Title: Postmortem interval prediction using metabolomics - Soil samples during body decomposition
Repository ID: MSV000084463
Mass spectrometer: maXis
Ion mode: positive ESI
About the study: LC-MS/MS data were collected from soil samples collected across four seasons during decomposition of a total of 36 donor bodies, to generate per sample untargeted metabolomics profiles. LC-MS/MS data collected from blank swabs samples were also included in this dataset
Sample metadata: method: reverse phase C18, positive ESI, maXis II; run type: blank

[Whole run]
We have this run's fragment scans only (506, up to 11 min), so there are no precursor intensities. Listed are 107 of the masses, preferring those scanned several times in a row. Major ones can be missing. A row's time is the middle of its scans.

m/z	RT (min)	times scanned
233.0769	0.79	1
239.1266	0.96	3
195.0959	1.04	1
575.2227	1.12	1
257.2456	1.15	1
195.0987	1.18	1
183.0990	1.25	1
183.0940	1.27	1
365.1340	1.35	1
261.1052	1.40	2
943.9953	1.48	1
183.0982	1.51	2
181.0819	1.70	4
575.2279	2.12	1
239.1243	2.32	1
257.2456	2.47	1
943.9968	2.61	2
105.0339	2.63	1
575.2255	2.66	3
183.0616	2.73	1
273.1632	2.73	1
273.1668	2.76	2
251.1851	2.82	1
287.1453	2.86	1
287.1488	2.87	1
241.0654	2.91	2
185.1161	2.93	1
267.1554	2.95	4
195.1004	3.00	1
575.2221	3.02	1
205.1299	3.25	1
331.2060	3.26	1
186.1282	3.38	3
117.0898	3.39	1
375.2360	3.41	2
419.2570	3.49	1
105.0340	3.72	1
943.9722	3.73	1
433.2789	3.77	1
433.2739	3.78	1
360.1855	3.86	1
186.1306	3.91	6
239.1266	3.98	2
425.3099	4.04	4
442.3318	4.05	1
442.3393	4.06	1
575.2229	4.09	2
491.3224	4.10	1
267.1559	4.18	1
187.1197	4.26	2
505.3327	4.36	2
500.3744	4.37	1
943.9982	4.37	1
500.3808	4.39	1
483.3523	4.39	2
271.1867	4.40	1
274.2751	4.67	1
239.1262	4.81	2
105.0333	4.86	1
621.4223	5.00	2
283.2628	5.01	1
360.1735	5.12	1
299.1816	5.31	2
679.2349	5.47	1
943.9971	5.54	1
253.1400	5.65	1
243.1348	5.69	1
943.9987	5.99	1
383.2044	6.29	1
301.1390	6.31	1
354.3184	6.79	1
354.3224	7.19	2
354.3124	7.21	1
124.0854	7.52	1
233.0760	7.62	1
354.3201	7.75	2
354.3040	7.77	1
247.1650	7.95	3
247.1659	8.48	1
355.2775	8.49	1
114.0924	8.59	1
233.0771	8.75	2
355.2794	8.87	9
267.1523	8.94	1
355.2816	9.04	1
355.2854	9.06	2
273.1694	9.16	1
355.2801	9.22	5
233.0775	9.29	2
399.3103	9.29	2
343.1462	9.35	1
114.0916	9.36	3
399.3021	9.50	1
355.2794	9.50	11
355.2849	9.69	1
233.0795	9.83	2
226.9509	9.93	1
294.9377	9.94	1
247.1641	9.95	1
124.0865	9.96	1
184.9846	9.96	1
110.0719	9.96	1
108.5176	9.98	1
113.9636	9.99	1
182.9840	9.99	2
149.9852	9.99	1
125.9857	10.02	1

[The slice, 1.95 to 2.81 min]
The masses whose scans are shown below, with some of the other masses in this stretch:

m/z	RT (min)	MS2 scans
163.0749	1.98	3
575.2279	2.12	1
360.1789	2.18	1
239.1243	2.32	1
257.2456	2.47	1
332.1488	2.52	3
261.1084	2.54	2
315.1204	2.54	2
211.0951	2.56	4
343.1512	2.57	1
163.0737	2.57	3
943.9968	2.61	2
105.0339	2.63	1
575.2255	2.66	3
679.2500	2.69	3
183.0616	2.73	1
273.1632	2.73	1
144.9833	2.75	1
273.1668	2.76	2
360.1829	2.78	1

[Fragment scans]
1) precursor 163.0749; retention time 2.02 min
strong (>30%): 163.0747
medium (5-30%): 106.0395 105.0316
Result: The ion is C10H11O2+. Estimated probability 1.00.
Peak formulas, by exact mass:
163.0747: precursor
105.0316: C7H5O+ (loss of C3H6O)
Candidates for C10H10O2 [M+H]+, with the chance of each:
Benzoylacetone, CC(=O)CC(=O)c1ccccc1 0.24
Allyl benzoate, C=CCOC(=O)c1ccccc1 0.18
none of these 0.58

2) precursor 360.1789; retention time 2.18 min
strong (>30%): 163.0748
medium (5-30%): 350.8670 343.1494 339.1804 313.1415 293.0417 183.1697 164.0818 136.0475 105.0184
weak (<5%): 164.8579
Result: Likely Di(propylene glycol) dibenzoate, CC(COCC(C)OC(=O)c1ccccc1)OC(=O)c1ccccc1 or a close isomer (C20H22O5, [M+NH4]+). A better scan would help confirm this. Estimated probability 0.79.
Peak formulas, by exact mass:
313.1415: C19H21O4+ (loss of CH5NO)
163.0748: C10H11O2+
105.0184: C3H5O4+
Candidates for C20H22O5 [M+NH4]+, with the chance of each:
Di(propylene glycol) dibenzoate, CC(COCC(C)OC(=O)c1ccccc1)OC(=O)c1ccccc1 0.46
2-(2-benzoyloxypropoxy)propyl benzoate, CC(COC(=O)c1ccccc1)OCC(C)OC(=O)c1ccccc1 0.19
2-(1-benzoyloxypropan-2-yloxy)propyl benzoate, CC(COC(=O)c1ccccc1)OC(C)COC(=O)c1ccccc1 0.09
3-(3-benzoyloxypropoxy)propyl benzoate, O=C(OCCCOCCCOC(=O)c1ccccc1)c1ccccc1 0.08
none of these 0.18

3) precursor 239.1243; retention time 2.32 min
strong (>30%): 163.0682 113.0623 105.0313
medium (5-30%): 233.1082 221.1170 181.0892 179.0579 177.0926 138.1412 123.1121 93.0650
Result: Ion formula probably C13H19O4+. A better scan would help confirm this. Much of the strong signal is not assigned to this ion.

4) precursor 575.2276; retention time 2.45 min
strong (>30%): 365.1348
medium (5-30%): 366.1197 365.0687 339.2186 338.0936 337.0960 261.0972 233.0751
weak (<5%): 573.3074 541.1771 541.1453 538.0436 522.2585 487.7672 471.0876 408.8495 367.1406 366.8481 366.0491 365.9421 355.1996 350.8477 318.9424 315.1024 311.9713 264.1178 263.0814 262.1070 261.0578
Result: C31H36NaO9+; most likely C31H36O9 as [M+Na]+. No structure assigned. A better scan would help confirm this. Estimated probability 0.71.
Peak formulas, by exact mass:
365.0687: C20H13O7+
339.2186: C19H31O5+

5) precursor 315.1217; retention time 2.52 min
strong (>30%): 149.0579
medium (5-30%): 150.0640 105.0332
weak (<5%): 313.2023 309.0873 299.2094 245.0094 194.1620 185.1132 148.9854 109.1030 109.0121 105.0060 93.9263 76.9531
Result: Likely Diethylene glycol dibenzoate, O=C(OCCOCCOC(=O)c1ccccc1)c1ccccc1 (C18H18O5, [M+H]+). A better scan would help confirm this. Estimated probability 0.83.
Peak formulas, by exact mass:
149.0579: C9H9O2+
105.0332: C7H5O+ benzoyl
Candidates for C18H18O5 [M+H]+, with the chance of each:
Diethylene glycol dibenzoate, O=C(OCCOCCOC(=O)c1ccccc1)c1ccccc1 0.83
none of these 0.17

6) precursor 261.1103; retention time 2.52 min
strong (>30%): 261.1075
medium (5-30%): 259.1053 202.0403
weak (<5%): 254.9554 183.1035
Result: Ion formula probably C13H18NaO4+. Another ion of the same compound would help confirm this.

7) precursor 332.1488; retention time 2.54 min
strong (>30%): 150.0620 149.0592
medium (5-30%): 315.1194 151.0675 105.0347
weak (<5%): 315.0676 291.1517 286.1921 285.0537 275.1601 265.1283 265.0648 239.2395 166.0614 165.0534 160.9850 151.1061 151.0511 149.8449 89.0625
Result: C18H22NO5+; most likely C18H18O5 as [M+NH4]+. No structure assigned. A better scan would help confirm this. Estimated probability 0.71.
Peak formulas, by exact mass:
315.1194: C18H19O5+ (loss of NH3)
149.0592: C9H9O2+
105.0347: C7H5O+
Candidates for C18H18O5 [M+NH4]+, with the chance of each:
Diethylene glycol dibenzoate, O=C(OCCOCCOC(=O)c1ccccc1)c1ccccc1 0.32
none of these 0.68

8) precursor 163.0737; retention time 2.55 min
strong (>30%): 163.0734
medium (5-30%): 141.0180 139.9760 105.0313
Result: The ion is C10H11O2+. A better scan would help confirm this.

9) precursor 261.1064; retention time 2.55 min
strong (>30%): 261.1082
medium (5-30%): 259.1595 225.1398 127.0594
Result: Ion formula probably C13H18NaO4+. Another ion of the same compound would help confirm this.

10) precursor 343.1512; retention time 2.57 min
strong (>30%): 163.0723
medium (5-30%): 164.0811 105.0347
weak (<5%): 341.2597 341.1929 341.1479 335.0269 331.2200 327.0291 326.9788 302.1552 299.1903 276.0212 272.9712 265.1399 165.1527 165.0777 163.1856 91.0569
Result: Ion formula probably C20H23O5+. A better scan would help confirm this. Much of the strong signal is not assigned to this ion.

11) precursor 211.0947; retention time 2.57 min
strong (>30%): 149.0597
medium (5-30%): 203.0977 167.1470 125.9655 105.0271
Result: Ion formula probably C11H15O4+. Estimated probability 0.51.
Peak formulas, by exact mass:
149.0597: C9H9O2+ (loss of C2H6O2)
Candidates for C11H14O4 [M+H]+, with the chance of each:
2-(2-Hydroxyethoxy)ethyl benzoate, O=C(OCCOCCO)c1ccccc1 0.25
none of these 0.75

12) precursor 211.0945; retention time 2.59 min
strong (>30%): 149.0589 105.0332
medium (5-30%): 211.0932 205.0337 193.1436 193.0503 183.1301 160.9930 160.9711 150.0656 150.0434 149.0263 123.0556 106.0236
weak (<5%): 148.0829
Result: Likely 2-(2-Hydroxyethoxy)ethyl benzoate, O=C(OCCOCCO)c1ccccc1 (C11H14O4, [M+H]+). Estimated probability 0.77. Likely class: Benzene and substituted derivatives. A better scan would help confirm this.
Peak formulas, by exact mass:
149.0589: C9H9O2+ (loss of C2H6O2)
105.0332: C7H5O+ benzoyl
Candidates for C11H14O4 [M+H]+, with the chance of each:
2-(2-Hydroxyethoxy)ethyl benzoate, O=C(OCCOCCO)c1ccccc1 0.77
none of these 0.23

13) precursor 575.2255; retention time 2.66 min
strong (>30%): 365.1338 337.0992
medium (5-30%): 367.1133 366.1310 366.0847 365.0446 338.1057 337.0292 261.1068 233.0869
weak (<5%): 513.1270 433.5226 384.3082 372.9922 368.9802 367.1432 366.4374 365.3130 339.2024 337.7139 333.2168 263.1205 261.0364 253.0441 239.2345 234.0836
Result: C31H36NaO9+; most likely C31H36O9 as [M+Na]+. No structure assigned. A better scan would help confirm this. Estimated probability 0.73.
Peak formulas, by exact mass:
337.0292: C16H10NaO7+
333.2168: C22H30NaO+
261.1068: C13H18NaO4+
253.0441: C13H10NaO4+

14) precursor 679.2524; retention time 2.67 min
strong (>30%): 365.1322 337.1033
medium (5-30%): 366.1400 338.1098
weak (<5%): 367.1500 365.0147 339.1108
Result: Candidate ion formulas, none certain: C40H39O10+, score 0.18; C33H43O15+, score 0.17. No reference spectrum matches.

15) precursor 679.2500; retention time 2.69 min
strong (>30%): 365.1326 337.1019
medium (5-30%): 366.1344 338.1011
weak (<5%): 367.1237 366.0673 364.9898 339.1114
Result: Candidate ion formulas, none certain: C33H43O15+, score 0.10. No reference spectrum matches.

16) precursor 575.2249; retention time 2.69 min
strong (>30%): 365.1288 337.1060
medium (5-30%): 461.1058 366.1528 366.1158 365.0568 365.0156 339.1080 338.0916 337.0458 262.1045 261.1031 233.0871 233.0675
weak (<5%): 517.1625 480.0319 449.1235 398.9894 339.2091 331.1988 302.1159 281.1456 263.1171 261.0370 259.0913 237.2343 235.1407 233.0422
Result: Ion formula probably C31H36NaO9+. A better scan would help confirm this. Much of the strong signal is not assigned to this ion.

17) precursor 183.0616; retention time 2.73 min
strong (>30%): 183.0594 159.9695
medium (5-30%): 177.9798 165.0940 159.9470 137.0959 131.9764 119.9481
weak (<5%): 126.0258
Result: Reads as inorganic or metal-containing ion. A better scan would help confirm this. Estimated probability 0.77.

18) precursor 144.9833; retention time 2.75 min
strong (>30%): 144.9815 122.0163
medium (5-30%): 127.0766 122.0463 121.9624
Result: The ion is C5H2N2NaS+. A better scan would help confirm this.

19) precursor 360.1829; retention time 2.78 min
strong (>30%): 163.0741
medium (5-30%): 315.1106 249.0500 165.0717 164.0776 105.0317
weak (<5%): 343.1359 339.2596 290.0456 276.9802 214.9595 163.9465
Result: Tentatively Di(propylene glycol) dibenzoate, CC(COCC(C)OC(=O)c1ccccc1)OC(=O)c1ccccc1 (C20H22O5, [M+NH4]+). Estimated probability 0.61. Likely class: Benzene and substituted derivatives.
Peak formulas, by exact mass:
165.0717: C13H9+
163.0741: C10H11O2+
105.0317: C7H5O+
Candidates for C20H22O5 [M+NH4]+, with the chance of each:
Di(propylene glycol) dibenzoate, CC(COCC(C)OC(=O)c1ccccc1)OC(=O)c1ccccc1 0.61
2-(2-benzoyloxypropoxy)propyl benzoate, CC(COC(=O)c1ccccc1)OCC(C)OC(=O)c1ccccc1 0.14
2-(1-benzoyloxypropan-2-yloxy)propyl benzoate, CC(COC(=O)c1ccccc1)OC(C)COC(=O)c1ccccc1 0.06
3-(3-benzoyloxypropoxy)propyl benzoate, O=C(OCCCOCCCOC(=O)c1ccccc1)c1ccccc1 0.04
none of these 0.15

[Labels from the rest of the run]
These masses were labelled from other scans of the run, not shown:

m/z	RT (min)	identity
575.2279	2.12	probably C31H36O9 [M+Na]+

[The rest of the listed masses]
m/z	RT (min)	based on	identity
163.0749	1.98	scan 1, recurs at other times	C10H11O2+ (perhaps background, or a peak's tail)
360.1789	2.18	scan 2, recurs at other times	likely Di(propylene glycol) dibenzoate or an isomer, C20H22O5 [M+NH4]+, usually a lab contaminant (perhaps background, or a peak's tail)
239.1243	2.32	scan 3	tentatively C13H19O4+ (the spectrum may be mixed)
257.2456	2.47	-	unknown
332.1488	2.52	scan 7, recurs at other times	probably C18H18O5 [M+NH4]+ (perhaps background, or a peak's tail)
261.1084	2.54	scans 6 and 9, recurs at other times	tentatively C13H18NaO4+ (perhaps background, or a peak's tail)
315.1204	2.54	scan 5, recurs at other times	likely Diethylene glycol dibenzoate, C18H18O5 [M+H]+, usually a lab contaminant (perhaps background, or a peak's tail)
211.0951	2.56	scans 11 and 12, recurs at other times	likely 2-(2-Hydroxyethoxy)ethyl benzoate, C11H14O4 [M+H]+, usually a lab contaminant (perhaps background, or a peak's tail)
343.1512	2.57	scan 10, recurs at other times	tentatively C20H23O5+ (the spectrum may be mixed) (perhaps background, or a peak's tail)
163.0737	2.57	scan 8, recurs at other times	probably C10H11O2+ (perhaps background, or a peak's tail)
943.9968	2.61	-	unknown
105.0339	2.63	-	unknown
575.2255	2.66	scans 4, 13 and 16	probably C31H36O9 [M+Na]+
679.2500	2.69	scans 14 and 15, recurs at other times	unknown (perhaps background, or a peak's tail)
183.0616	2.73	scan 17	probably an inorganic or metal-containing ion
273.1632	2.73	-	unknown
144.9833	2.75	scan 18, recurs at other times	probably C5H2N2NaS+ (perhaps background, or a peak's tail)
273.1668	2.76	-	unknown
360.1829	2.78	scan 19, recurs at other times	tentatively Di(propylene glycol) dibenzoate, C20H22O5 [M+NH4]+, usually a lab contaminant (perhaps background, or a peak's tail)